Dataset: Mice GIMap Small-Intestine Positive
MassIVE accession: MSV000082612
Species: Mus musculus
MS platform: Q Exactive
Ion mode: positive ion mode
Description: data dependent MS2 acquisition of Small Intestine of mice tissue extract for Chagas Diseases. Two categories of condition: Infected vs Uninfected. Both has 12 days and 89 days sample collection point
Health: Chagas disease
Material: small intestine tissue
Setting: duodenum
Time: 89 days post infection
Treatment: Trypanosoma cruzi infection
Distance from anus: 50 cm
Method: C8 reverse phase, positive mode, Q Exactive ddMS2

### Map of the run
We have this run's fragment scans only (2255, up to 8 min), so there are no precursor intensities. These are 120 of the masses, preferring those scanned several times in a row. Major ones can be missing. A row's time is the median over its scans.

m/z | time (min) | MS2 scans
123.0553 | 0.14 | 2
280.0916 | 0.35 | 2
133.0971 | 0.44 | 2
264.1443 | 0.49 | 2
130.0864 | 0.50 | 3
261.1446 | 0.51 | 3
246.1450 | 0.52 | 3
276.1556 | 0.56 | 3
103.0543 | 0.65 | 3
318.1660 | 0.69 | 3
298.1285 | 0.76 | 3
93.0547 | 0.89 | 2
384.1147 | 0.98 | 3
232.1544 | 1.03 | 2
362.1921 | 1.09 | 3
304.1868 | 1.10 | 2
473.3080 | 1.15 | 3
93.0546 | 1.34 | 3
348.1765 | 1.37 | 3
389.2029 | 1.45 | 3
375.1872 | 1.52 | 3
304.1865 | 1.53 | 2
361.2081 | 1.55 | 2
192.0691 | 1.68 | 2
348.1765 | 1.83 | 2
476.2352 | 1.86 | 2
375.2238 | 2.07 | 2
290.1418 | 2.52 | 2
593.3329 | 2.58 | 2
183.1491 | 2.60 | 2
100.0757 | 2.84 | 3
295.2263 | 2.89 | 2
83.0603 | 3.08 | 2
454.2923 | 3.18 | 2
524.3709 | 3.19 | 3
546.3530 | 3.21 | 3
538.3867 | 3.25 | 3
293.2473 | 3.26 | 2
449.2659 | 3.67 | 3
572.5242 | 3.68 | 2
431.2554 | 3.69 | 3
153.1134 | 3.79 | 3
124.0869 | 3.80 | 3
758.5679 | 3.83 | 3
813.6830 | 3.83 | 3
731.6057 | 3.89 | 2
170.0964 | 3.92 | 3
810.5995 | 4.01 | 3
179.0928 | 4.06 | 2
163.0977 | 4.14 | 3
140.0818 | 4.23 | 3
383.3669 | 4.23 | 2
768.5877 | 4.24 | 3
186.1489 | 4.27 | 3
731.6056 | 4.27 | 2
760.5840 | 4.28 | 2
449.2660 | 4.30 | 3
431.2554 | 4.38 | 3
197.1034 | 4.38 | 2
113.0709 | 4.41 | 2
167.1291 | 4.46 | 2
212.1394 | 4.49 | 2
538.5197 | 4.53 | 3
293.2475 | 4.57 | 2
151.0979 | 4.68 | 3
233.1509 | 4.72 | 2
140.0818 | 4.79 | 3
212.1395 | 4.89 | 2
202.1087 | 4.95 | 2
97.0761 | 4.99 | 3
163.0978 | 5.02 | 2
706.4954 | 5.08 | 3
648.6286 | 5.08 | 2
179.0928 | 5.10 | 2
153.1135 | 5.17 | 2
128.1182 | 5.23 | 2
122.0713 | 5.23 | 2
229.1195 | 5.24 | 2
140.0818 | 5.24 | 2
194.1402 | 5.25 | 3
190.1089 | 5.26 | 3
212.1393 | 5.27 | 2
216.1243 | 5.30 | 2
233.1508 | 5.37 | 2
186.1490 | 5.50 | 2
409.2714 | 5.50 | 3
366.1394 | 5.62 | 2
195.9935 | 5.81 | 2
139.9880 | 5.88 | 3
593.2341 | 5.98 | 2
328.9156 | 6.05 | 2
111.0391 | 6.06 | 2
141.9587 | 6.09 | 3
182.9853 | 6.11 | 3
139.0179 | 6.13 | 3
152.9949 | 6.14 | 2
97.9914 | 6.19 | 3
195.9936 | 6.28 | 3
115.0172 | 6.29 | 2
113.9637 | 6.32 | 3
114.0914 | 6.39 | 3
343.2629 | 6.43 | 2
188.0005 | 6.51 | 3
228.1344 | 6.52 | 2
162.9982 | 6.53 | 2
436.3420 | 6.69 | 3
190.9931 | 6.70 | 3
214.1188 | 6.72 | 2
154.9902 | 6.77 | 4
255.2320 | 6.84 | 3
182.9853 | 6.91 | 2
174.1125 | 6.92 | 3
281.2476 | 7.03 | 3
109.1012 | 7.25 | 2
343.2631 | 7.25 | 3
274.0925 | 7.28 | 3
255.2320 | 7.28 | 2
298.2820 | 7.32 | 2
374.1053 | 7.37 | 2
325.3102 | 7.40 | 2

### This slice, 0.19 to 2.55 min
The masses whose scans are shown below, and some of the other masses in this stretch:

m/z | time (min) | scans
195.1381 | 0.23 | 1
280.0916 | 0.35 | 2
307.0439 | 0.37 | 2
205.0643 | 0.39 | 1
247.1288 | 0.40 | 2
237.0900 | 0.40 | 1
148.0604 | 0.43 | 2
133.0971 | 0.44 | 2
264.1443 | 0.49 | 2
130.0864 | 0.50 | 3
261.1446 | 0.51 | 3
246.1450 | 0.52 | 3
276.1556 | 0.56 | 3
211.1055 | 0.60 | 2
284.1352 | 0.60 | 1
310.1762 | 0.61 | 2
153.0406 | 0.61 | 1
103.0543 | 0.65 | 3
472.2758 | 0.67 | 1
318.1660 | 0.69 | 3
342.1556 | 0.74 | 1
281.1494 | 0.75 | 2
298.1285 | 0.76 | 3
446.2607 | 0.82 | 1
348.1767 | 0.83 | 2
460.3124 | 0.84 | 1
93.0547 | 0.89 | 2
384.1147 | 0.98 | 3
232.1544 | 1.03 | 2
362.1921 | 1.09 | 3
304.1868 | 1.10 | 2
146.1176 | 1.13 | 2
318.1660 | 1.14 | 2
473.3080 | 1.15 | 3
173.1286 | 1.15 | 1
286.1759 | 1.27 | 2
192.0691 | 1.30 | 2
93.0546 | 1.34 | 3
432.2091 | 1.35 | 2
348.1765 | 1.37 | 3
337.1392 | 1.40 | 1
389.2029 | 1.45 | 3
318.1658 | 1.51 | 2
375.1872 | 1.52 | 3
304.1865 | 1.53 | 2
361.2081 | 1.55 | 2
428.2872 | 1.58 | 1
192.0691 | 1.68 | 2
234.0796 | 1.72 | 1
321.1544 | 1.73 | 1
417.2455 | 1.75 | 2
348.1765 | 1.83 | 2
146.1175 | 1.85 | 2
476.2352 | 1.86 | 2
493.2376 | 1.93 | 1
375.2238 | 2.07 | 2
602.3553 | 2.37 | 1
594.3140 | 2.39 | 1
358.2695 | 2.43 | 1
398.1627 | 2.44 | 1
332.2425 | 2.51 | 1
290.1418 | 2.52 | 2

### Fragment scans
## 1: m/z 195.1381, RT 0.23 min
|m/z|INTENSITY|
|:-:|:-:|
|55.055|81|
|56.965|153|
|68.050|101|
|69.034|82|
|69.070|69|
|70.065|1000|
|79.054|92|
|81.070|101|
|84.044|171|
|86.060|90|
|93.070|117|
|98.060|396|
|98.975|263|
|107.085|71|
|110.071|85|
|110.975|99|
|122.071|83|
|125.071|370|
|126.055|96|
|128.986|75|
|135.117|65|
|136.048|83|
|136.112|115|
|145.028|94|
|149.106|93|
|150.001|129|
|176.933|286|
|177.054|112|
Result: By mass alone: 136.112 C9H14N+, 135.117 C10H15+, 125.071 C6H9N2O+, 107.085 C8H11+, 93.070 C7H9+, 81.070 C6H9+, 79.054 C6H7+, 69.070 C5H9+, 69.034 C4H5O+, 55.055 C4H7+.

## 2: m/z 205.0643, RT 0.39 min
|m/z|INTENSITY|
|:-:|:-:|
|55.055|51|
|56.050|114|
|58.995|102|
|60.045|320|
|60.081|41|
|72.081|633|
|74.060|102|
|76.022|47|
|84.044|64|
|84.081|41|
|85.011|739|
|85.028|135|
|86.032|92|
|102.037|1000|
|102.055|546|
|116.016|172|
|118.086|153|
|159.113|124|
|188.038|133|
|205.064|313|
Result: Likely formula C7H12N2O3S ([M+H]+, ion C7H13N2O3S+). Likely class: Carboxylic acids and derivatives.
Chance of each structure for C7H12N2O3S [M+H]+: 2-[(2-methyl-1,3-thiazolidine-4-carbonyl)amino]acetic acid, CC1NC(C(=O)NCC(=O)O)CS1: 0.23; C=CSCC(N)C(=O)NCC(=O)O (in silico): 0.04; none of these: 0.73
Peaks: 205.064 C7H13N2O3S+ (precursor); 188.038 C7H10NO3S+ (NH3 lost); 118.086 C5H12NO2+ (C2HNOS lost); 116.016 C4H6NOS+ (C3H7NO2 lost); 102.055 C4H8NO2+; 102.037 C4H8NS+; 85.028 C4H5O2+; 85.011 C4H5S+; 84.081 C5H10N+; 84.044 C4H6NO+; 76.022 C2H6NS+; 74.060 C3H8NO+; 72.081 C4H10N+; 60.081 C3H10N+; 60.045 C2H6NO+; 58.995 C2H3S+; 56.050 C3H6N+; 55.055 C4H7+

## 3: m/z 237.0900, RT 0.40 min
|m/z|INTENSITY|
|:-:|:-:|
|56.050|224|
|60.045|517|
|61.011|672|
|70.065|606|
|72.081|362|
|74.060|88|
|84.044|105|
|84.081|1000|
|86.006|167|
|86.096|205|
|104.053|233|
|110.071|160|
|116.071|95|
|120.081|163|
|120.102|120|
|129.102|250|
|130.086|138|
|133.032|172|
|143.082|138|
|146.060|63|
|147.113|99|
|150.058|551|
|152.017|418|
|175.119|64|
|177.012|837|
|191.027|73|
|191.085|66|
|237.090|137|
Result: Likely formula C8H16N2O4S ([M+H]+, ion C8H17N2O4S+). Likely class: Carboxylic acids and derivatives.
Chance of each structure for C8H16N2O4S [M+H]+: Serylmethionine, CSCCC(NC(=O)C(N)CO)C(=O)O: 0.45; CSCCC(N)C(=O)NC(CO)C(=O)O: 0.04; none of these: 0.51
Peaks: 237.090 C8H17N2O4S+ (precursor); 191.085 C7H15N2O2S+ (CH2O2 lost); 152.017 C7H6NOS+; 150.058 C5H12NO2S+ (C3H5NO2 lost); 147.113 C6H15N2O2+ (C2H2O2S lost); 143.082 C6H11N2O2+ (C2H6O2S lost); 133.032 C5H9O2S+; 130.086 C6H12NO2+; 129.102 C6H13N2O+; 120.102 C5H14NO2+; 120.081 C8H10N+; 116.071 C5H10NO2+; 104.053 C4H10NS+; 86.096 C5H12N+; 86.006 C3H4NS+; 84.081 C5H10N+; 84.044 C4H6NO+; 74.060 C3H8NO+; 72.081 C4H10N+; 70.065 C4H8N+; 61.011 C2H5S+; 60.045 C2H6NO+; 56.050 C3H6N+

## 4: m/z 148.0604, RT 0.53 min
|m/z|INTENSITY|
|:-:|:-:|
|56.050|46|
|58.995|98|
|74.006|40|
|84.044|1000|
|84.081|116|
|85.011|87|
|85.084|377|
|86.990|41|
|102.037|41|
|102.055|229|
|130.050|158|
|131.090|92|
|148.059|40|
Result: Composition C5H10NO4+; not identified further. Likely class: Carboxylic acids and derivatives. Possibly formed in the source.
Peaks: 148.059 C5H10NO4+ (precursor); 130.050 C5H8NO3+ (H2O lost); 102.055 C4H8NO2+ (CH2O2 lost); 84.044 C4H6NO+ (CH2O2 + H2O lost); 56.050 C3H6N+ (C2H4O4 lost)

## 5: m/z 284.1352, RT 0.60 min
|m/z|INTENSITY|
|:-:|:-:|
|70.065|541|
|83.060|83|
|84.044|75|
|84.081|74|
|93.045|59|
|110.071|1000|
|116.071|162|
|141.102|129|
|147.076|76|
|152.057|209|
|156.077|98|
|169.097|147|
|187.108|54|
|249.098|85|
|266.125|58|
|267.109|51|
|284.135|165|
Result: Likely formula C11H17N5O4 ([M+H]+, ion C11H18N5O4+).
Chance of each structure for C11H17N5O4 [M+H]+: Histidylglutamine, NC(=O)CCC(NC(=O)C(N)Cc1c[nH]cn1)C(=O)O: 0.11; glutaminylhistidine, NC(=O)CCC(N)C(=O)NC(Cc1cnc[nH]1)C(=O)O: 0.05; none of these: 0.84
Peaks: 284.135 C11H18N5O4+ (precursor); 267.109 C11H15N4O4+ (NH3 lost); 266.125 C11H16N5O3+ (H2O lost); 249.098 C11H13N4O3+ (H2O + NH3 lost); 187.108 C8H15N2O3+ (C3H3N3O lost); 169.097 C8H13N2O2+; 156.077 C6H10N3O2+; 152.057 C5H6N5O+; 147.076 C5H11N2O3+; 141.102 C7H13N2O+; 116.071 C5H10NO2+; 110.071 C5H8N3+; 93.045 C5H5N2+; 84.081 C5H10N+; 84.044 C4H6NO+; 83.060 C4H7N2+; 70.065 C4H8N+

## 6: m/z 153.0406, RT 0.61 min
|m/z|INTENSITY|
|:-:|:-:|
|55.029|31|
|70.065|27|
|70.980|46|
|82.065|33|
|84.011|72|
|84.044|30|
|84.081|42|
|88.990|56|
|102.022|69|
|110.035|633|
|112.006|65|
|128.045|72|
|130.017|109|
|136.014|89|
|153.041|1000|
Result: Likely formula C5H4N4O2 ([M+H]+, ion C5H5N4O2+).
Chance of each structure for C5H4N4O2 [M+H]+: Oxypurinol, O=c1nc2[nH][nH]cc-2c(=O)[nH]1: 0.15; none of these: 0.85
Peaks: 153.041 C5H5N4O2+ (precursor); 110.035 C4H4N3O+ (HNCO lost); 55.029 C2H3N2+ (C3H2N2O2 lost)

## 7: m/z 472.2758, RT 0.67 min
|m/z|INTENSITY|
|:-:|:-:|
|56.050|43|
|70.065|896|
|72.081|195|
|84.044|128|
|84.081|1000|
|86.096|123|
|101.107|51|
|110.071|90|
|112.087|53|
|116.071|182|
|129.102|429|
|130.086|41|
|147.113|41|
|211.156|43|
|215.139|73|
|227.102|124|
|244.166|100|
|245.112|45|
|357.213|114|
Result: Ranked ion formulas (unconfirmed): C21H38N5O7+ 0.10. By mass alone: 129.102 C6H13N2O+, 116.071 C5H10NO2+, 112.087 C5H10N3+, 110.071 C5H8N3+, 101.107 C5H13N2+, 86.096 C5H12N+, 84.081 C5H10N+, 84.044 C4H6NO+, 72.081 C4H10N+, 70.065 C4H8N+. Commonly read as 84.081 (lysine or pipecolate immonium), 70.065 (proline immonium), though other structures fit.

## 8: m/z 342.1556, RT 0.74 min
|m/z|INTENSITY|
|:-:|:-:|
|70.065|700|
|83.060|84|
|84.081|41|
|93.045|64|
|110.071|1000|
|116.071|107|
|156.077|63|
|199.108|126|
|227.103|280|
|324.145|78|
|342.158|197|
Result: Composition C17H20N5O3+; not identified further. Likely class: Carboxylic acids and derivatives.
Peaks: 342.158 C17H20N5O3+ (precursor); 324.145 C17H18N5O2+ (H2O lost); 199.108 C9H15N2O3+; 156.077 C6H10N3O2+; 116.071 C5H10NO2+; 110.071 C5H8N3+; 93.045 C5H5N2+; 84.081 C5H10N+; 83.060 C4H7N2+; 70.065 C4H8N+

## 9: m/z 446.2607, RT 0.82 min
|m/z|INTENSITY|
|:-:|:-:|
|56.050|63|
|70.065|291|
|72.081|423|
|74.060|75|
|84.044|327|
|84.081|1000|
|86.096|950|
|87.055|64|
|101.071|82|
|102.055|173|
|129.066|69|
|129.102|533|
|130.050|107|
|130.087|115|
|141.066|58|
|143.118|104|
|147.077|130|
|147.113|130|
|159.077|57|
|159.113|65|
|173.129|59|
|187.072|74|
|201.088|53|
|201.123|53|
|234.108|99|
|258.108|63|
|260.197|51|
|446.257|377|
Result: Likely formula C19H35N5O7 ([M+H]+, ion C19H36N5O7+).
Peaks: 446.257 C19H36N5O7+ (precursor); 260.197 C12H26N3O3+; 258.108 C10H16N3O5+; 234.108 C8H16N3O5+; 201.123 C9H17N2O3+; 201.088 C8H13N2O4+; 187.072 C7H11N2O4+; 173.129 C8H17N2O2+; 159.113 C7H15N2O2+; 159.077 C6H11N2O3+; 147.113 C6H15N2O2+; 147.077 C5H11N2O3+; 143.118 C7H15N2O+; 141.066 C6H9N2O2+; 130.087 C6H12NO2+; 130.050 C5H8NO3+; 129.102 C6H13N2O+; 129.066 C5H9N2O2+; 102.055 C4H8NO2+; 101.071 C4H9N2O+; 87.055 C3H7N2O+; 86.096 C5H12N+; 84.081 C5H10N+; 84.044 C4H6NO+; 74.060 C3H8NO+; 72.081 C4H10N+; 70.065 C4H8N+; 56.050 C3H6N+

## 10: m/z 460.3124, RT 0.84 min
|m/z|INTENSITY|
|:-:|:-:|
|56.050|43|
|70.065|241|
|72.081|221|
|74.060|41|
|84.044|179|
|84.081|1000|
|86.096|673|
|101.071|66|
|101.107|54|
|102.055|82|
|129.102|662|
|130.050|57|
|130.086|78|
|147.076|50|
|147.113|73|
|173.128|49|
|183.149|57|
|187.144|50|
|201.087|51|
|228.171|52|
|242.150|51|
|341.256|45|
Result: Likely formula C21H41N5O6 ([M+H]+, ion C21H42N5O6+).
Chance of each structure for C21H41N5O6 [M+H]+: CC(C)CC(NC(=O)C(NC(=O)C(N)CCCCN)C(C)C)C(=O)NC(C(=O)O)C(C)O (in silico): 0.08; CCC(C)C(NC(=O)C(NC(=O)C(N)CCCCN)C(C)C)C(=O)NC(C(=O)O)C(C)O (in silico): 0.03; none of these: 0.89
Peaks: 242.150 C11H20N3O3+; 228.171 C11H22N3O2+; 201.087 C8H13N2O4+; 187.144 C9H19N2O2+; 183.149 C10H19N2O+; 173.128 C8H17N2O2+; 147.113 C6H15N2O2+; 147.076 C5H11N2O3+; 130.086 C6H12NO2+; 130.050 C5H8NO3+; 129.102 C6H13N2O+; 102.055 C4H8NO2+; 101.107 C5H13N2+; 101.071 C4H9N2O+; 86.096 C5H12N+; 84.081 C5H10N+; 84.044 C4H6NO+; 74.060 C3H8NO+; 72.081 C4H10N+; 70.065 C4H8N+; 56.050 C3H6N+

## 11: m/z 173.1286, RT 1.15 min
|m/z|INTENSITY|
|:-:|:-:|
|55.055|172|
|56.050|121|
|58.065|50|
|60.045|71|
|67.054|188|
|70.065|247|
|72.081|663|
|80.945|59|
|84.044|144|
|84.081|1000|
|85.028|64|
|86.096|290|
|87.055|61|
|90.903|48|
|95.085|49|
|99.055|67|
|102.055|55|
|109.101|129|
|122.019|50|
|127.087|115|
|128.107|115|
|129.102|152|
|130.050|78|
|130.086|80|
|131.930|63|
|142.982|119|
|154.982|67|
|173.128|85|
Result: Composition C8H17N2O2+; not identified further. Possibly formed in the source.
Peaks: 173.128 C8H17N2O2+ (precursor); 130.086 C6H12NO2+ (C2H5N lost); 129.102 C6H13N2O+ (C2H4O lost); 128.107 C7H14NO+ (CH3NO lost); 127.087 C6H11N2O+ (C2H6O lost); 102.055 C4H8NO2+ (C4H9N lost); 99.055 C4H7N2O+ (C4H10O lost); 95.085 C7H11+ (CH6N2O2 lost); 87.055 C3H7N2O+ (C5H10O lost); 86.096 C5H12N+ (C3H5NO2 lost); 85.028 C4H5O2+ (C4H12N2 lost); 84.081 C5H10N+ (C3H7NO2 lost); 84.044 C4H6NO+ (C4H11NO lost); 72.081 C4H10N+; 70.065 C4H8N+; 67.054 C5H7+; 60.045 C2H6NO+; 58.065 C3H8N+; 56.050 C3H6N+; 55.055 C4H7+

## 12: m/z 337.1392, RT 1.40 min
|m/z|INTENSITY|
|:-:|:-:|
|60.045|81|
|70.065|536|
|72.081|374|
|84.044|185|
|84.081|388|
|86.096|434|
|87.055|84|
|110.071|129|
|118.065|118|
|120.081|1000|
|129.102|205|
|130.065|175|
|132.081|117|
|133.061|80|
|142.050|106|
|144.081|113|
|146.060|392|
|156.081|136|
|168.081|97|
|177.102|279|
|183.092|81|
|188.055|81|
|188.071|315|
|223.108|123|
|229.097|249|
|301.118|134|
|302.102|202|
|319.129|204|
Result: Likely formula C16H20N2O6 ([M+H]+, ion C16H21N2O6+).
Chance of each structure for C16H20N2O6 [M+H]+: NC(Cc1cn(C2OC(CO)C(O)C2O)c2ccccc12)C(=O)O (in silico): 0.07; NC(Cc1c[nH]c2ccccc12)C(=O)OC(C=O)C(O)C(O)CO: 0.05; O=C(CC(O)C(O)CO)NC(Cc1c[nH]c2ccccc12)C(=O)O (in silico): 0.03; none of these: 0.85
Peaks: 319.129 C16H19N2O5+ (H2O lost); 302.102 C16H16NO5+ (H2O + NH3 lost); 301.118 C16H17N2O4+ (2 H2O lost); 229.097 C13H13N2O2+; 223.108 C11H15N2O3+; 188.071 C11H10NO2+; 188.055 C7H10NO5+; 183.092 C12H11N2+; 177.102 C10H13N2O+; 168.081 C12H10N+; 156.081 C11H10N+; 146.060 C9H8NO+; 144.081 C10H10N+; 142.050 C6H8NO3+; 133.061 C4H9N2O3+; 132.081 C9H10N+; 130.065 C9H8N+; 129.102 C6H13N2O+; 120.081 C8H10N+; 118.065 C8H8N+; 87.055 C3H7N2O+; 86.096 C5H12N+; 84.081 C5H10N+; 84.044 C4H6NO+; 72.081 C4H10N+; 70.065 C4H8N+; 60.045 C2H6NO+

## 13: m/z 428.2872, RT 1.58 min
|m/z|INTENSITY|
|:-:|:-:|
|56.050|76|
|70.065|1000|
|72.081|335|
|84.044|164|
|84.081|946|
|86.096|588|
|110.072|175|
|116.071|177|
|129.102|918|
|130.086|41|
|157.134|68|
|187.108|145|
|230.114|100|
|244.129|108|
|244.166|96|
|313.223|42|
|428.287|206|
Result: Likely formula C20H37N5O5 ([M+H]+, ion C20H38N5O5+).
Peaks: 428.287 C20H38N5O5+ (precursor); 313.223 C15H29N4O3+; 244.166 C11H22N3O3+; 244.129 C10H18N3O4+; 230.114 C9H16N3O4+; 187.108 C8H15N2O3+; 157.134 C8H17N2O+; 130.086 C6H12NO2+; 129.102 C6H13N2O+; 116.071 C5H10NO2+; 110.072 C5H8N3+; 86.096 C5H12N+; 84.081 C5H10N+; 84.044 C4H6NO+; 72.081 C4H10N+; 70.065 C4H8N+; 56.050 C3H6N+

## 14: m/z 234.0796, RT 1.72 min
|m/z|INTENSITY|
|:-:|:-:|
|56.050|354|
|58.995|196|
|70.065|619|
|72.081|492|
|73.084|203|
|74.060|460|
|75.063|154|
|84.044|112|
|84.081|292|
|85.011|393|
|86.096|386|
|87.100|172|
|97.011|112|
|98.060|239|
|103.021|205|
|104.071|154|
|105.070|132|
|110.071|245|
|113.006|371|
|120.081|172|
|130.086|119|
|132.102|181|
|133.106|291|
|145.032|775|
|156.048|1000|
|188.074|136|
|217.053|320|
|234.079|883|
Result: Composition C9H16NO4S+; not identified further. Likely class: Carboxylic acids and derivatives.
Peaks: 234.079 C9H16NO4S+ (precursor); 217.053 C9H13O4S+ (NH3 lost); 188.074 C8H14NO2S+ (CH2O2 lost); 156.048 C7H10NOS+ (C2H6O3 lost); 145.032 C6H9O2S+ (C3H7NO2 lost); 132.102 C6H14NO2+; 130.086 C6H12NO2+; 120.081 C8H10N+; 113.006 C5H5OS+; 105.070 C8H9+; 104.071 C4H10NO2+; 103.021 C4H7OS+; 98.060 C5H8NO+; 97.011 C5H5S+; 86.096 C5H12N+; 85.011 C4H5S+; 84.081 C5H10N+; 84.044 C4H6NO+; 74.060 C3H8NO+; 72.081 C4H10N+; 70.065 C4H8N+; 58.995 C2H3S+; 56.050 C3H6N+

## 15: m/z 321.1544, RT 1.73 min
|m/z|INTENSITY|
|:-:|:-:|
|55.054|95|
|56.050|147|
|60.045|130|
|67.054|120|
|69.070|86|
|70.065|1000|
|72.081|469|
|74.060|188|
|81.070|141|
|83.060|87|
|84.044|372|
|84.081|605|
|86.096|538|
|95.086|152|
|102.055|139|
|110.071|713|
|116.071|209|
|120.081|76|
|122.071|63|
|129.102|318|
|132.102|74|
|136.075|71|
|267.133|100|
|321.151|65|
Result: By mass alone: 132.102 C6H14NO2+, 129.102 C6H13N2O+, 122.071 C6H8N3+, 120.081 C8H10N+, 116.071 C5H10NO2+, 110.071 C5H8N3+, 102.055 C4H8NO2+, 95.086 C7H11+, 86.096 C5H12N+, 84.081 C5H10N+, 84.044 C4H6NO+, 83.060 C4H7N2+, 81.070 C6H9+, 74.060 C3H8NO+, 72.081 C4H10N+, 70.065 C4H8N+, 69.070 C5H9+, 67.054 C5H7+, 60.045 C2H6NO+, 56.050 C3H6N+, 55.054 C4H7+. Commonly read as 110.071 (histidine immonium), 86.096 (leucine or isoleucine immonium), 84.081 (lysine or pipecolate immonium), though other structures fit.

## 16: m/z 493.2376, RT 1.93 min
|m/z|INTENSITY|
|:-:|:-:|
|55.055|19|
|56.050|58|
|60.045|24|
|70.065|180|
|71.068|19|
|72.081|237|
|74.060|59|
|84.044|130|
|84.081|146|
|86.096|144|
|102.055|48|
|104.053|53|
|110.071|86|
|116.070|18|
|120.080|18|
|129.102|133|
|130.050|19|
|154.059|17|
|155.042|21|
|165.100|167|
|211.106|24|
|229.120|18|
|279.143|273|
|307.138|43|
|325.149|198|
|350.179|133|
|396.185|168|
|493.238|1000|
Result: Likely formula C20H34N6O7 ([M+Na]+, ion C20H34N6NaO7+).
Peaks: 493.238 C20H34N6NaO7+ (precursor); 396.185 C15H27N5NaO6+ (C5H7NO lost); 350.179 C14H25N5NaO4+; 325.149 C12H22N4NaO5+; 307.138 C12H20N4NaO4+; 211.106 C8H16N2NaO3+; 165.100 C7H14N2NaO+; 154.059 C4H9N3NaO2+; 130.050 C5H8NO3+; 129.102 C6H13N2O+; 120.080 C8H10N+; 116.070 C5H10NO2+; 110.071 C5H8N3+; 102.055 C4H8NO2+; 86.096 C5H12N+; 84.081 C5H10N+; 84.044 C4H6NO+; 74.060 C3H8NO+; 72.081 C4H10N+; 70.065 C4H8N+; 60.045 C2H6NO+; 56.050 C3H6N+; 55.055 C4H7+

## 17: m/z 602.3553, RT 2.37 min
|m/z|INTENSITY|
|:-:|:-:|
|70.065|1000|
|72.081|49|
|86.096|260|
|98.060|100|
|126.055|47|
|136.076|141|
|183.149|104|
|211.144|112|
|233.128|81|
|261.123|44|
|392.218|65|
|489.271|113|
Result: Likely formula C31H47N5O7 ([M+H]+, ion C31H48N5O7+).
Peaks: 489.271 C25H37N4O6+; 392.218 C20H30N3O5+; 261.123 C14H17N2O3+; 233.128 C13H17N2O2+; 211.144 C11H19N2O2+; 183.149 C10H19N2O+; 136.076 C8H10NO+; 126.055 C6H8NO2+; 98.060 C5H8NO+; 86.096 C5H12N+; 72.081 C4H10N+; 70.065 C4H8N+

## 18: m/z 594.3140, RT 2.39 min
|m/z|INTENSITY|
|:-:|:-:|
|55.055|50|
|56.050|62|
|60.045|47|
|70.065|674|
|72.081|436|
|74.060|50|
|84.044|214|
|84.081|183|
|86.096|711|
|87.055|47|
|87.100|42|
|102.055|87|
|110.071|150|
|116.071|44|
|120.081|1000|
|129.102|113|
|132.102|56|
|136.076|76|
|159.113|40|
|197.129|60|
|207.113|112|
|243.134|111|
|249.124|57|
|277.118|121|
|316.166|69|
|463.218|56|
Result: Likely formula C28H43N5O9 ([M+H]+, ion C28H44N5O9+). Likely class: Carboxylic acids and derivatives.
Peaks: 463.218 C22H31N4O7+; 316.166 C17H22N3O3+; 277.118 C14H17N2O4+; 249.124 C13H17N2O3+; 243.134 C11H19N2O4+; 207.113 C11H15N2O2+; 197.129 C10H17N2O2+; 159.113 C7H15N2O2+; 136.076 C8H10NO+; 132.102 C6H14NO2+; 129.102 C6H13N2O+; 120.081 C8H10N+; 116.071 C5H10NO2+; 110.071 C5H8N3+; 102.055 C4H8NO2+; 87.055 C3H7N2O+; 86.096 C5H12N+; 84.081 C5H10N+; 84.044 C4H6NO+; 74.060 C3H8NO+; 72.081 C4H10N+; 70.065 C4H8N+; 60.045 C2H6NO+; 56.050 C3H6N+; 55.055 C4H7+

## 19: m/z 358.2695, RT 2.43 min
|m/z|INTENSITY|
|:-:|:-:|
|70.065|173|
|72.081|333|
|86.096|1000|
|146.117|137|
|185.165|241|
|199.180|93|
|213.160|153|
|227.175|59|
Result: Likely formula C18H35N3O4 ([M+H]+, ion C18H36N3O4+). Likely class: Polypeptides.
Peaks: 227.175 C12H23N2O2+; 213.160 C11H21N2O2+; 199.180 C11H23N2O+; 185.165 C10H21N2O+; 146.117 C7H16NO2+; 86.096 C5H12N+; 72.081 C4H10N+; 70.065 C4H8N+

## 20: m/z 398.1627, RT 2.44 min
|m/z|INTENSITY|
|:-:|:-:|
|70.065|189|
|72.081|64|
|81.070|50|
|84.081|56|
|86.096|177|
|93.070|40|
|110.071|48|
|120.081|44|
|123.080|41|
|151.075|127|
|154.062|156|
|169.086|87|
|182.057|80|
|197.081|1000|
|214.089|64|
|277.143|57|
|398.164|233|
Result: Ranked ion formulas (unconfirmed): C19H28NO6S+ 0.49. By mass alone: 86.096 C5H12N+, 84.081 C5H10N+, 81.070 C6H9+, 72.081 C4H10N+, 70.065 C4H8N+. Commonly read as 86.096 (leucine or isoleucine immonium), 70.065 (proline immonium), though other structures fit.

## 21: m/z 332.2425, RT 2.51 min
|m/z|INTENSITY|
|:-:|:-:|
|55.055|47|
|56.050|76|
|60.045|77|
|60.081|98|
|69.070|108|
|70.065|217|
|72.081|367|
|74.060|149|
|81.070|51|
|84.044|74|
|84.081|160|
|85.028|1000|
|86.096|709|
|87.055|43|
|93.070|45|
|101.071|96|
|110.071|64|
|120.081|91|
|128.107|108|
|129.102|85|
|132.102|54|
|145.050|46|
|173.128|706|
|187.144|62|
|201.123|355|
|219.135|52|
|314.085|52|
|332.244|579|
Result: acylcarnitine; CAR 10:0;O; C17H33NO5; [M+H]+. The places of the oxygens and of any double bond are not determined.
Peaks: 332.244 C17H34NO5+ (precursor); 145.050 C6H9O4+; 132.102 C6H14NO2+; 128.107 C7H14NO+; 120.081 C8H10N+; 93.070 C7H9+; 86.096 C5H12N+; 85.028 C4H5O2+; 84.081 C5H10N+; 84.044 C4H6NO+; 81.070 C6H9+; 74.060 C3H8NO+; 72.081 C4H10N+; 70.065 C4H8N+; 69.070 C5H9+; 60.081 C3H10N+; 60.045 C2H6NO+; 56.050 C3H6N+; 55.055 C4H7+

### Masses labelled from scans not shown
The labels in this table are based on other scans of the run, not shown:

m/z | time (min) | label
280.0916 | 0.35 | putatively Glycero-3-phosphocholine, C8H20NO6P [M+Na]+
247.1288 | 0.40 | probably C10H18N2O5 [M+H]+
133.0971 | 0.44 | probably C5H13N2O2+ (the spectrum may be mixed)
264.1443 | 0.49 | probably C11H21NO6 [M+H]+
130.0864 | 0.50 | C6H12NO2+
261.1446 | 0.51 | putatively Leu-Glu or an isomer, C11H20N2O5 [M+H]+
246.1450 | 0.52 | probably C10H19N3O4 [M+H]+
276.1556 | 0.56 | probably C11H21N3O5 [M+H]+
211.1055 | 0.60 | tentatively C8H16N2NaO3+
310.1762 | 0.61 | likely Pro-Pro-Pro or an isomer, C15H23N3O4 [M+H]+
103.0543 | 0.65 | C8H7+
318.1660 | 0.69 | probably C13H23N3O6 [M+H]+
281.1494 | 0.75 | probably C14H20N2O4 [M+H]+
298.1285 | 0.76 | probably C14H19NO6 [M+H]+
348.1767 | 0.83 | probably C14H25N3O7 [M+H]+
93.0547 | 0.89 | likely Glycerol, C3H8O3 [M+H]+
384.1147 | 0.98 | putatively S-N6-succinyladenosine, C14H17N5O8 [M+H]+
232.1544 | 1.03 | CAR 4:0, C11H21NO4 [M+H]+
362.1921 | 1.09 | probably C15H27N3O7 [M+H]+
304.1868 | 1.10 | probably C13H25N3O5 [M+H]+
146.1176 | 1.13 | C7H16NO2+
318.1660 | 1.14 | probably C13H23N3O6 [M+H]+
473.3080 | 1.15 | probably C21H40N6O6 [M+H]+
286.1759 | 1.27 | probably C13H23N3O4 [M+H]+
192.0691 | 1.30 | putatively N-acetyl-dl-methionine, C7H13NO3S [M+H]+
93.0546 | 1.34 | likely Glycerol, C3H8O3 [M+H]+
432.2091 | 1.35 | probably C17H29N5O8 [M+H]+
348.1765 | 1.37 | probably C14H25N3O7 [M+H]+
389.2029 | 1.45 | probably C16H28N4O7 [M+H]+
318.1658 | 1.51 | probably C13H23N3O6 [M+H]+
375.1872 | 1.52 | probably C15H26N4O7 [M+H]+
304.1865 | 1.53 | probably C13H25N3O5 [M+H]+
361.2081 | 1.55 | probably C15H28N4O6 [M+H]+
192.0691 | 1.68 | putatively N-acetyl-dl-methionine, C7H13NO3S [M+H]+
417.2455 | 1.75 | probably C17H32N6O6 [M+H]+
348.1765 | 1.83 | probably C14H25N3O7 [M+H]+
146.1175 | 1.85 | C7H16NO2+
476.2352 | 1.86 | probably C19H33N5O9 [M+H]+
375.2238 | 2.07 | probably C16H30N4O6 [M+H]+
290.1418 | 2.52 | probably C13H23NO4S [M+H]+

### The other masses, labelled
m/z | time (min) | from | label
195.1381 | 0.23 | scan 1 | unlabelled
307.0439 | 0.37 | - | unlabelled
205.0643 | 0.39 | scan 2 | probably C7H12N2O3S [M+H]+
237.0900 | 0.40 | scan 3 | probably C8H16N2O4S [M+H]+
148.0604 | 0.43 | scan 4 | C5H10NO4+
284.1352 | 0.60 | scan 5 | probably C11H17N5O4 [M+H]+
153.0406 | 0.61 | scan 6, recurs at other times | probably C5H4N4O2 [M+H]+ (perhaps background, or a peak's tail)
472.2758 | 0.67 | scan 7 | unlabelled
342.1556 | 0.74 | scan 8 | C17H20N5O3+
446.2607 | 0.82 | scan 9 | probably C19H35N5O7 [M+H]+
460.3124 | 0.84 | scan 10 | probably C21H41N5O6 [M+H]+
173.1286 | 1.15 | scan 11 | C8H17N2O2+
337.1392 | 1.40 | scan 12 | probably C16H20N2O6 [M+H]+
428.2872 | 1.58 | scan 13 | probably C20H37N5O5 [M+H]+
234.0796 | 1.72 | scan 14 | C9H16NO4S+
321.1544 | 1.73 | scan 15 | unlabelled
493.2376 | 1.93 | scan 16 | probably C20H34N6O7 [M+Na]+
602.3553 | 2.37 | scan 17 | probably C31H47N5O7 [M+H]+
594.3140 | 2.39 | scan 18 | probably C28H43N5O9 [M+H]+
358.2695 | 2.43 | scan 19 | probably C18H35N3O4 [M+H]+
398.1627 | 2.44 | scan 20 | unlabelled
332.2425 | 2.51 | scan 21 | CAR 10:0;O, C17H33NO5 [M+H]+